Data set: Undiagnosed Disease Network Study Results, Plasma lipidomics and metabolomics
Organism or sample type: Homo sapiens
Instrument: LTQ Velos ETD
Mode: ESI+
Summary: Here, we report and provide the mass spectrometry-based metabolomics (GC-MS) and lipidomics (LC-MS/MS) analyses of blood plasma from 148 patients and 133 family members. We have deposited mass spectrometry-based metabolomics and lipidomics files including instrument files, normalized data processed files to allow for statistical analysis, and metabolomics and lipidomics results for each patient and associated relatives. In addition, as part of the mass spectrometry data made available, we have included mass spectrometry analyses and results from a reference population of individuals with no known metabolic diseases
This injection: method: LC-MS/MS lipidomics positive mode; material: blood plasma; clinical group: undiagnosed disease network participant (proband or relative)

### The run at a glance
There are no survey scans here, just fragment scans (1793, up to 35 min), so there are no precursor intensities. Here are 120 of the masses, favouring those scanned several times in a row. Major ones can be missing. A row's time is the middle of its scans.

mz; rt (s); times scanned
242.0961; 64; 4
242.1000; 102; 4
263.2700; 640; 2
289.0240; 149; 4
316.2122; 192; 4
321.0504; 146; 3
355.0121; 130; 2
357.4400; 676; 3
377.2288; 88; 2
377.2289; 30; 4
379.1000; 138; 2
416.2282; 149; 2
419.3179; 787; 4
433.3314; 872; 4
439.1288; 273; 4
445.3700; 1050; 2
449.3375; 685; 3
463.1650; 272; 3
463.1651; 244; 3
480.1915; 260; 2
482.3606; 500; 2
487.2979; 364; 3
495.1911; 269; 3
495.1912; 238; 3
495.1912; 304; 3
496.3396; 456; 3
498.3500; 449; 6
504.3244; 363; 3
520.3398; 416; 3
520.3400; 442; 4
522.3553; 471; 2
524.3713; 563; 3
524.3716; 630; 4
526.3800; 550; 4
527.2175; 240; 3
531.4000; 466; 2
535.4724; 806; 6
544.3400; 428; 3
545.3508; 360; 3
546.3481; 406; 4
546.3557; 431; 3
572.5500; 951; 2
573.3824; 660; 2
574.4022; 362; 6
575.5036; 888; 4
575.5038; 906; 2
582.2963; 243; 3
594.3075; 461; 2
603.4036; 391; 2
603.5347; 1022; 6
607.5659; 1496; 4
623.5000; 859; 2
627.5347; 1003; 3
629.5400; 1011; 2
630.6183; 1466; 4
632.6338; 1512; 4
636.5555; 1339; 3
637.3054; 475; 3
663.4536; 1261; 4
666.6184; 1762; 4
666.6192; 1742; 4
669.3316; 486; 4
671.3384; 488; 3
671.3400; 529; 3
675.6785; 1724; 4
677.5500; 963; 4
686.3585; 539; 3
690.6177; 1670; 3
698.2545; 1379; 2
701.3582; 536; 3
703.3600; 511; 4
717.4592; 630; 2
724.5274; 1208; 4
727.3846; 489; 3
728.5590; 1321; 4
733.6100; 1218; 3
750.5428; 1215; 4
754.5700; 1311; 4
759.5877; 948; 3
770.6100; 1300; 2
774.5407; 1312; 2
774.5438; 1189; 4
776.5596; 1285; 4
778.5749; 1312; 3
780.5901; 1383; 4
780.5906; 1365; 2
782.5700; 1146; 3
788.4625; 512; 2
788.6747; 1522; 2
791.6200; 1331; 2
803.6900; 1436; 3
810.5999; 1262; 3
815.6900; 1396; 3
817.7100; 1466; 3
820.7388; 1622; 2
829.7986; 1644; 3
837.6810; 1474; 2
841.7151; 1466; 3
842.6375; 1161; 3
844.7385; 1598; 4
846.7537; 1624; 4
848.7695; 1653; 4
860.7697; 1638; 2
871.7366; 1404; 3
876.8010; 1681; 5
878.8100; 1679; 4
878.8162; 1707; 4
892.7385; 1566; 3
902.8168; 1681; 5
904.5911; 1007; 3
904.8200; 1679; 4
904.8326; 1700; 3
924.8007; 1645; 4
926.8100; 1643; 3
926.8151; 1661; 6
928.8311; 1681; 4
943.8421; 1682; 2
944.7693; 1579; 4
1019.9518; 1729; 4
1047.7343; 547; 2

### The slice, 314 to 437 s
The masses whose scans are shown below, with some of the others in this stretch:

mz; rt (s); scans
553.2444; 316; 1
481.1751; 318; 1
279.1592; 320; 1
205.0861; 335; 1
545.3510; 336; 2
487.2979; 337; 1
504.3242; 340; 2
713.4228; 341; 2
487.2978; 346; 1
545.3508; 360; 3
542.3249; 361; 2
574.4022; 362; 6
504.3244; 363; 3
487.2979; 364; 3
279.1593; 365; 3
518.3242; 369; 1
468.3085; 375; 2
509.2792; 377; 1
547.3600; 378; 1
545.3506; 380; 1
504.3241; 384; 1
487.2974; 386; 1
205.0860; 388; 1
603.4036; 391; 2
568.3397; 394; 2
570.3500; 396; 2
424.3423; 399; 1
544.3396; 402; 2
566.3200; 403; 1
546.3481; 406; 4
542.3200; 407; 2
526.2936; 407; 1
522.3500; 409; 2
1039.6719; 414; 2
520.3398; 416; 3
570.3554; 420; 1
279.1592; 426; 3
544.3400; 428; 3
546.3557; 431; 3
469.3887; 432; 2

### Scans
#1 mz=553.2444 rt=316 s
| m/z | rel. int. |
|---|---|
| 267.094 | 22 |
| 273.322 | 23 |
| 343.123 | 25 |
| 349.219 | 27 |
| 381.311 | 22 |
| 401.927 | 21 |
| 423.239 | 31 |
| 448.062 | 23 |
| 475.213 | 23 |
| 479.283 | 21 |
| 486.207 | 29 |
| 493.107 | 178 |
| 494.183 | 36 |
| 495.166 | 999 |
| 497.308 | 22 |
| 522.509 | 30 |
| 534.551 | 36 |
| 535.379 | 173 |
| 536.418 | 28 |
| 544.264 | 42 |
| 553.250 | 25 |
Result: Best ion formula, uncertain: C32H33N4O5+. Confidence 0.58.
Annotated peaks:
495.166 = C28H23N4O5+ loss of C4H10
553.250 = precursor

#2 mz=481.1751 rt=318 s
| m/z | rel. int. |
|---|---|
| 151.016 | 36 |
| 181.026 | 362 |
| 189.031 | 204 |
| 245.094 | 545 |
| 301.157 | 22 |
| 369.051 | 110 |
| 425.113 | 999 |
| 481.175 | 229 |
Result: Precursor loses C4H8 to 425.113. Tentative formulas, best first: C20H35O9P2+, score 0.40; C25H31NaO6P+, score 0.19. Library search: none.

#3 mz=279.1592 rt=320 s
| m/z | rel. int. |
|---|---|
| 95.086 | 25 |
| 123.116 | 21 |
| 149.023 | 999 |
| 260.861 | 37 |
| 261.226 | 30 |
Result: [M+H]+ of C16H22O4; a weak lead is Dibutyl phthalate, CCCCOC(=O)c1ccccc1C(=O)OCCCC or something close to it. Confidence 0.51. Likely class: Benzene and substituted derivatives.
Annotated peaks:
149.023 = C8H5O3+

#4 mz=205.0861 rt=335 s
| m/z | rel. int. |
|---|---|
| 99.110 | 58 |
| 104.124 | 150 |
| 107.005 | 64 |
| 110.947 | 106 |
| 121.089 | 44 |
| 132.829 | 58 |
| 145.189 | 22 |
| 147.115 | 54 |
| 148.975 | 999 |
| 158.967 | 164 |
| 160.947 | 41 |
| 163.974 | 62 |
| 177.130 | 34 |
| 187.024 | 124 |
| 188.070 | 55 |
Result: Best ion formula, uncertain: C12H13O3+. A better scan would help confirm this. Much of the strong signal is not assigned to this ion.

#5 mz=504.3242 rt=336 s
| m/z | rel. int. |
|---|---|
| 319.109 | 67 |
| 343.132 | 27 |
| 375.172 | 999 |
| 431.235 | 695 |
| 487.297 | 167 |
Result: Best ion formula, uncertain: C29H47NO4P+. Confidence 0.59.
Annotated peaks:
319.109 = C17H20O4P+
375.172 = C21H28O4P+
431.235 = C25H36O4P+ loss of C4H11N
487.297 = C29H44O4P+ loss of NH3
Possible structures for C29H43O4P [M+NH4]+ (probability):
CC(C)(C)c1cc2c(c(C(C)(C)C)c1)OP(=O)(O)Oc1c(cc(C(C)(C)C)cc1C(C)(C)C)C2: 0.47
something else: 0.53

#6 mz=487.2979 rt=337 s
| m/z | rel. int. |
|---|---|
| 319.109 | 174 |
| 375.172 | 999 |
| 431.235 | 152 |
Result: [M+H]+ of C29H43O4P; best candidate, uncertain: CC(C)(C)c1cc2c(c(C(C)(C)C)c1)OP(=O)(O)Oc1c(cc(C(C)(C)C)cc1C(C)(C)C)C2. Confidence 0.53. Likely class: Organic phosphoric acids and derivatives.
Annotated peaks:
319.109 = C17H20O4P+
375.172 = C21H28O4P+
431.235 = C25H36O4P+ loss of C4H8
Possible structures for C29H43O4P [M+H]+ (probability):
CC(C)(C)c1cc2c(c(C(C)(C)C)c1)OP(=O)(O)Oc1c(cc(C(C)(C)C)cc1C(C)(C)C)C2: 0.53
CC(C)(C)c1ccc2c(C(C)(C)C)c1Cc1c(C(C)(C)C)ccc(c1C(C)(C)C)OP(=O)(O)O2: 0.04
COP1(=O)Oc2c(cc(C(C)(C)C)cc2C(C)(C)C)-c2cc(C(C)(C)C)cc(C(C)(C)C)c2O1: 0.04
CC(C)(C)c1cc2c(c(C(C)(C)C)c1)Cc1c(cc(C(C)(C)C)cc1C(C)(C)C)OP(=O)(O)O2: 0.04
something else: 0.35

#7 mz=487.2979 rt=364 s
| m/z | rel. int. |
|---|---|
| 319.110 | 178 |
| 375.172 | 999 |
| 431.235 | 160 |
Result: [M+H]+ of C29H43O4P; best candidate, uncertain: CC(C)(C)c1cc2c(c(C(C)(C)C)c1)OP(=O)(O)Oc1c(cc(C(C)(C)C)cc1C(C)(C)C)C2. Confidence 0.54. Likely class: Organic phosphoric acids and derivatives.
Annotated peaks:
319.110 = C17H20O4P+
375.172 = C21H28O4P+
431.235 = C25H36O4P+ loss of C4H8
Possible structures for C29H43O4P [M+H]+ (probability):
CC(C)(C)c1cc2c(c(C(C)(C)C)c1)OP(=O)(O)Oc1c(cc(C(C)(C)C)cc1C(C)(C)C)C2: 0.54
CC(C)(C)c1ccc2c(C(C)(C)C)c1Cc1c(C(C)(C)C)ccc(c1C(C)(C)C)OP(=O)(O)O2: 0.04
COP1(=O)Oc2c(cc(C(C)(C)C)cc2C(C)(C)C)-c2cc(C(C)(C)C)cc(C(C)(C)C)c2O1: 0.04
CC(C)(C)c1cc2c(c(C(C)(C)C)c1)Cc1c(cc(C(C)(C)C)cc1C(C)(C)C)OP(=O)(O)O2: 0.04
something else: 0.34

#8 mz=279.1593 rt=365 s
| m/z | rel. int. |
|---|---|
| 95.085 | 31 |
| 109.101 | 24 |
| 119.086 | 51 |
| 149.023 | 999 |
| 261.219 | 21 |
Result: [M+H]+ of C16H22O4; a weak lead is Dibutyl phthalate, CCCCOC(=O)c1ccccc1C(=O)OCCCC or something close to it. Confidence 0.51. Likely class: Benzene and substituted derivatives.
Annotated peaks:
119.086 = C9H11+
149.023 = C8H5O3+

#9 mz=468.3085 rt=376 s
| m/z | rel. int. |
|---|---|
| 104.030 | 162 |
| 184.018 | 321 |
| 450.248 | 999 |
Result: Composition C22H47NO7P+; not identified further. A better scan would help confirm this. Much of the strong signal is not assigned to this ion.

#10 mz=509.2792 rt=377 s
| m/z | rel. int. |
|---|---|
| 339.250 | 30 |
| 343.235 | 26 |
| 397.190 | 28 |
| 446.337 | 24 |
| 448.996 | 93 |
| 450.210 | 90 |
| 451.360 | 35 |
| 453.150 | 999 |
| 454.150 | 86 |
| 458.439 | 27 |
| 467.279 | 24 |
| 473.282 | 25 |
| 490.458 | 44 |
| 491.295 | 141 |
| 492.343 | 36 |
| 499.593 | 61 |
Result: Best ion formula, uncertain: C29H43NaO4P+. Another ion of the same compound would help confirm this.

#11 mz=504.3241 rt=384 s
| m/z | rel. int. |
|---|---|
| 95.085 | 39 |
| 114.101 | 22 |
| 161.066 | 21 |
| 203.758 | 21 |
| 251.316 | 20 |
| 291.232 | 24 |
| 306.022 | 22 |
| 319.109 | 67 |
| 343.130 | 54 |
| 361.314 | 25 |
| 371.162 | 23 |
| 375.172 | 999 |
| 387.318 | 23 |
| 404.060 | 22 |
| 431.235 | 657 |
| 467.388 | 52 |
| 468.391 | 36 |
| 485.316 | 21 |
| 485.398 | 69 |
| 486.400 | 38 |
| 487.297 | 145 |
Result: Best ion formula, uncertain: C29H47NO4P+. Confidence 0.59.
Annotated peaks:
319.109 = C17H20O4P+
375.172 = C21H28O4P+
431.235 = C25H36O4P+ loss of C4H11N
487.297 = C29H44O4P+ loss of NH3
Possible structures for C29H43O4P [M+NH4]+ (probability):
CC(C)(C)c1cc2c(c(C(C)(C)C)c1)OP(=O)(O)Oc1c(cc(C(C)(C)C)cc1C(C)(C)C)C2: 0.47
something else: 0.53

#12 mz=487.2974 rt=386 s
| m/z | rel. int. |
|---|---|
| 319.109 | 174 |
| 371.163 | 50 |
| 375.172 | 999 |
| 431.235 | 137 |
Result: [M+H]+ of C29H43O4P; best candidate, uncertain: CC(C)(C)c1cc2c(c(C(C)(C)C)c1)OP(=O)(O)Oc1c(cc(C(C)(C)C)cc1C(C)(C)C)C2. Confidence 0.52. Likely class: Organic phosphoric acids and derivatives.
Annotated peaks:
319.109 = C17H20O4P+
375.172 = C21H28O4P+
431.235 = C25H36O4P+ loss of C4H8
Possible structures for C29H43O4P [M+H]+ (probability):
CC(C)(C)c1cc2c(c(C(C)(C)C)c1)OP(=O)(O)Oc1c(cc(C(C)(C)C)cc1C(C)(C)C)C2: 0.52
something else: 0.48

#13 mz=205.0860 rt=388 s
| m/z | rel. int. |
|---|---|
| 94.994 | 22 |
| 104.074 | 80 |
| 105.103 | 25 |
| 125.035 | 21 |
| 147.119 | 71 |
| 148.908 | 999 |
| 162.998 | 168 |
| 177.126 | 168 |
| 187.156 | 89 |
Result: Best ion formula, uncertain: C12H13O3+. A better scan would help confirm this. Much of the strong signal is not assigned to this ion.

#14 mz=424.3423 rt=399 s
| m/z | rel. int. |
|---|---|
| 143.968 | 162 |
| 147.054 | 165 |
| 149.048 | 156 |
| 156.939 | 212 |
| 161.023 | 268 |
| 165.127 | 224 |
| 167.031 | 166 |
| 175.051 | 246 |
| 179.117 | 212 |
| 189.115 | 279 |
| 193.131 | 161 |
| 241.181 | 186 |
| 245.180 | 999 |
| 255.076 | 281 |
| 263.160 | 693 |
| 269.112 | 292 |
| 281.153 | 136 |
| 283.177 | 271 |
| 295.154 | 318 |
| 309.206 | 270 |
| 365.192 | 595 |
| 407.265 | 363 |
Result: Best ion formula, uncertain: C25H46NO4+. A better scan would help confirm this. Much of the strong signal is not assigned to this ion.

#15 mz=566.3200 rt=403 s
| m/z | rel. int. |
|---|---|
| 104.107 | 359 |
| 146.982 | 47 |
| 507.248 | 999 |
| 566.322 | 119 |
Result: Probably LPC 20:4, C28H50NO7P, as [M+Na]+. Confidence 0.89.
Annotated peaks:
104.107 = C5H14NO+
146.982 = C2H5NaO4P+
507.248 = C25H41NaO7P+ loss of C3H9N
566.322 = precursor

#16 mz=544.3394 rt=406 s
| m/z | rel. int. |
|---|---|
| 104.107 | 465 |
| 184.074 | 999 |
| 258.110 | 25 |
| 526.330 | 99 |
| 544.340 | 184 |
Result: Comes out with scan 15, and the two masses fit one molecule, C28H50NO7P, as [M+Na]+ there and [M+H]+ here. LPC 20:4, C28H50NO7P, [M+H]+; lysophosphatidylcholine by its class-specific fragments.
Annotated peaks:
104.107 = C5H14NO+
184.074 = C5H15NO4P+
526.330 = C28H49NO6P+ loss of H2O
544.340 = precursor

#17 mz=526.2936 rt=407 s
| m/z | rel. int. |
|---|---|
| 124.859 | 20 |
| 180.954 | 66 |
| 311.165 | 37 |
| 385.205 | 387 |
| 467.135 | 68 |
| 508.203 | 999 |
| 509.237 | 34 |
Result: Best ion formula, uncertain: C30H36N7O2+. A better scan would help confirm this. Much of the strong signal is not assigned to this ion.

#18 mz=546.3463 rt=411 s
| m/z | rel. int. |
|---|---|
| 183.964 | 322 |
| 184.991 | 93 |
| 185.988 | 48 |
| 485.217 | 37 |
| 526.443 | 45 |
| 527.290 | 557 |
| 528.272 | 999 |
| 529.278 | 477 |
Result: Best ion formula, uncertain: C28H51NO7P+. What was isolated is the M+2 isotope of that ion.

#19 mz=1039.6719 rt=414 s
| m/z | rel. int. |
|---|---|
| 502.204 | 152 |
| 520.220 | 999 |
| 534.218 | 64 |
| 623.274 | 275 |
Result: Best ion formula, uncertain: C52H101N2O14P2+. A better scan would help confirm this. Much of the strong signal is not assigned to this ion.

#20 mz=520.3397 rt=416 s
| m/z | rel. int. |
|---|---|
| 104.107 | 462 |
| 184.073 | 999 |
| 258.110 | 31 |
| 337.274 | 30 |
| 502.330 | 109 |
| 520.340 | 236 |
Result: LPC 18:2, C26H50NO7P, [M+H]+; lysophosphatidylcholine by its class-specific fragments. The chain is known only by its carbons and double bonds.
Annotated peaks:
104.107 = C5H14NO+
184.073 = C5H15NO4P+
502.330 = C26H49NO6P+ loss of H2O
520.340 = precursor

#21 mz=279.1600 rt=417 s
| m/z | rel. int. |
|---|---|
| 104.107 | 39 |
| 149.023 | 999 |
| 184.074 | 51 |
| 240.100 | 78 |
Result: [M+H]+ of C16H22O4; a weak lead is Dibutyl phthalate, CCCCOC(=O)c1ccccc1C(=O)OCCCC or something close to it. Confidence 0.51. Likely class: Benzene and substituted derivatives.
Annotated peaks:
149.023 = C8H5O3+

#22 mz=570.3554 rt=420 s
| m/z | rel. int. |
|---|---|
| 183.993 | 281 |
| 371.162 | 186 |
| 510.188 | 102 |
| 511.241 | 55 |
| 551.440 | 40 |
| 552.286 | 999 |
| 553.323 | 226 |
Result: Best ion formula, uncertain: C30H53NO7P+. A better scan would help confirm this. Much of the strong signal is not assigned to this ion.

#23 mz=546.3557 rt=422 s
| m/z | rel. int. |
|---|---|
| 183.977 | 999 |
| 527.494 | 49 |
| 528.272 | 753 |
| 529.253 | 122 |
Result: Best ion formula, uncertain: C28H53NO7P+. A better scan would help confirm this. Confidence 0.70.

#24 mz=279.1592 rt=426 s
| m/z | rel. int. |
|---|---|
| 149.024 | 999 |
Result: [M+H]+ of C16H22O4; a weak lead is Dibutyl phthalate, CCCCOC(=O)c1ccccc1C(=O)OCCCC or something close to it. Confidence 0.52. Likely class: Benzene and substituted derivatives.
Annotated peaks:
149.024 = C8H5O3+

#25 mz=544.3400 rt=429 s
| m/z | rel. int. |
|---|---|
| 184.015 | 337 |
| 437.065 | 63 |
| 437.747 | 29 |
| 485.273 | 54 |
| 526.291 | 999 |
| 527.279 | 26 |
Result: Composition C28H51NO7P+; not identified further. A better scan would help confirm this. Much of the strong signal is not assigned to this ion.

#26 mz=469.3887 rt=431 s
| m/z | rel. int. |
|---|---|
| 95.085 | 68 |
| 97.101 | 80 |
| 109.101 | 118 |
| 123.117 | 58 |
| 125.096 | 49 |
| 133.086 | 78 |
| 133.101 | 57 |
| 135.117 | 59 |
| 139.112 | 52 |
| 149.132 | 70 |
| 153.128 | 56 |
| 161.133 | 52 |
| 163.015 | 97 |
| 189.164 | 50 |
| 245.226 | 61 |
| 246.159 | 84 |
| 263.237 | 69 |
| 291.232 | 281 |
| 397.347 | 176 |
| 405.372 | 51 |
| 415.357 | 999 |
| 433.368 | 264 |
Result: C28H53O5+; most likely C28H52O5 as [M+H]+. No structure assigned. Confidence 0.70.
Annotated peaks:
95.085 = C7H11+
97.101 = C7H13+
109.101 = C8H13+
123.117 = C9H15+
125.096 = C8H13O+
133.101 = C10H13+
135.117 = C10H15+
139.112 = C9H15O+
149.132 = C11H17+
153.128 = C10H17O+
161.133 = C12H17+
189.164 = C14H21+
245.226 = C18H29+
263.237 = C18H31O+
397.347 = C28H45O+
405.372 = C27H49O2+ loss of CH2O2 + H2O
415.357 = C28H47O2+ loss of 3 H2O
433.368 = C28H49O3+ loss of 2 H2O

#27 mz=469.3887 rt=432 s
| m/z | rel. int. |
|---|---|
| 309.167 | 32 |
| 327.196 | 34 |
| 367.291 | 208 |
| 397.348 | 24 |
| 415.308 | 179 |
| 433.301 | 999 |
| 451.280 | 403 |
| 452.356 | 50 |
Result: Best ion formula, uncertain: C28H53O5+. A better scan would help confirm this. Much of the strong signal is not assigned to this ion.

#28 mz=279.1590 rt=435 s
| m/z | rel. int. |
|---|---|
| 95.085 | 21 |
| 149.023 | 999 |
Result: [M+H]+ of C16H22O4; a weak lead is Dibutyl phthalate, CCCCOC(=O)c1ccccc1C(=O)OCCCC or something close to it. Confidence 0.52. Likely class: Benzene and substituted derivatives.
Annotated peaks:
149.023 = C8H5O3+

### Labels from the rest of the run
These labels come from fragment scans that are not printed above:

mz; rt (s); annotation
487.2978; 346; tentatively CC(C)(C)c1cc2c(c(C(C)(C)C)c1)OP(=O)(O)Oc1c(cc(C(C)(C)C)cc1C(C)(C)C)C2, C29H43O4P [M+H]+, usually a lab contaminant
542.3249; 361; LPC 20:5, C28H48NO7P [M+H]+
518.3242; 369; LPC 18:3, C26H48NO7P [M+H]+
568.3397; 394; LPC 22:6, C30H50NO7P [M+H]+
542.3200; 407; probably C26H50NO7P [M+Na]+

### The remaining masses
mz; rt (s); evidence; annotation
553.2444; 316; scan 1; tentatively C32H33N4O5+
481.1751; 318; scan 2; unknown
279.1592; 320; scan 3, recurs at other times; tentatively Dibutyl phthalate or an isomer, C16H22O4 [M+H]+, usually a lab contaminant (perhaps background, or a peak's tail)
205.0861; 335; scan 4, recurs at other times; tentatively C12H13O3+ (the spectrum may be mixed) (perhaps background, or a peak's tail)
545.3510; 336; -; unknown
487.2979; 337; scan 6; tentatively CC(C)(C)c1cc2c(c(C(C)(C)C)c1)OP(=O)(O)Oc1c(cc(C(C)(C)C)cc1C(C)(C)C)C2, C29H43O4P [M+H]+, usually a lab contaminant
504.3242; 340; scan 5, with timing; probably [M+NH4]+ of the molecule that gives 487.2979 (C29H43O4P), usually a lab contaminant
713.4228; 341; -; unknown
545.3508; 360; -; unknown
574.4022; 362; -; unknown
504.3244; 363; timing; probably [M+NH4]+ of the molecule that gives 487.2979 (C29H43O4P), usually a lab contaminant
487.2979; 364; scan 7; tentatively CC(C)(C)c1cc2c(c(C(C)(C)C)c1)OP(=O)(O)Oc1c(cc(C(C)(C)C)cc1C(C)(C)C)C2, C29H43O4P [M+H]+, usually a lab contaminant
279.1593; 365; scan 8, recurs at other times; tentatively Dibutyl phthalate or an isomer, C16H22O4 [M+H]+, usually a lab contaminant (perhaps background, or a peak's tail)
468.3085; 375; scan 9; probably C22H47NO7P+ (the spectrum may be mixed)
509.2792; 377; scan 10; tentatively C29H43NaO4P+
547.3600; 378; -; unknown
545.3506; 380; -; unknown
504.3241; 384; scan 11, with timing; probably [M+NH4]+ of the molecule that gives 487.2974 (C29H43O4P), usually a lab contaminant
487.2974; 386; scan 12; tentatively CC(C)(C)c1cc2c(c(C(C)(C)C)c1)OP(=O)(O)Oc1c(cc(C(C)(C)C)cc1C(C)(C)C)C2, C29H43O4P [M+H]+, usually a lab contaminant
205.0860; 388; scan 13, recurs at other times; tentatively C12H13O3+ (the spectrum may be mixed) (perhaps background, or a peak's tail)
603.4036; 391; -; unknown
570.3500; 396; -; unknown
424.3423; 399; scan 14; tentatively C25H46NO4+ (the spectrum may be mixed)
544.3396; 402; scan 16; LPC 20:4, C28H50NO7P [M+H]+
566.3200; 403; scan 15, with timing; probably [M+Na]+ of the molecule that gives 544.3396 (LPC 20:4)
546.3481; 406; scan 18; perhaps an isotope peak of C28H51NO7P+
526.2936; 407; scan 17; tentatively C30H36N7O2+ (the spectrum may be mixed)
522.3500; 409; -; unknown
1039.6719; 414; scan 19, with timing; probably [2M+H]+ of the molecule that gives 520.3398 (LPC 18:2)
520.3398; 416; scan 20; LPC 18:2, C26H50NO7P [M+H]+
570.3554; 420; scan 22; tentatively C30H53NO7P+ (the spectrum may be mixed)
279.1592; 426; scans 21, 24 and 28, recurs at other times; tentatively Dibutyl phthalate or an isomer, C16H22O4 [M+H]+, usually a lab contaminant (perhaps background, or a peak's tail)
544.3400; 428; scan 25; probably C28H51NO7P+ (the spectrum may be mixed)
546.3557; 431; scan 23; tentatively C28H53NO7P+
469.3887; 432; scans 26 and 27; probably C28H52O5 [M+H]+

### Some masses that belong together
- At 337 s, 2 masses probably come from one molecule, tentatively CC(C)(C)c1cc2c(c(C(C)(C)C)c1)OP(=O)(O)Oc1c(cc(C(C)(C)C)cc1C(C)(C)C)C2 (C29H43O4P), usually a lab contaminant: 487.2979 [M+H]+ and 504.3242 [M+NH4]+.
- At 364 s, 2 masses probably come from one molecule, tentatively CC(C)(C)c1cc2c(c(C(C)(C)C)c1)OP(=O)(O)Oc1c(cc(C(C)(C)C)cc1C(C)(C)C)C2 (C29H43O4P), usually a lab contaminant: 487.2979 [M+H]+ and 504.3244 [M+NH4]+.
- At 386 s, 2 masses probably come from one molecule, tentatively CC(C)(C)c1cc2c(c(C(C)(C)C)c1)OP(=O)(O)Oc1c(cc(C(C)(C)C)cc1C(C)(C)C)C2 (C29H43O4P), usually a lab contaminant: 487.2974 [M+H]+ and 504.3241 [M+NH4]+.
- At 402 s, 2 masses probably come from one molecule, LPC 20:4 (C28H50NO7P): 544.3396 [M+H]+ and 566.3200 [M+Na]+.
- At 416 s, 2 masses probably come from one molecule, LPC 18:2 (C26H50NO7P): 520.3398 [M+H]+ and 1039.6719 [2M+H]+.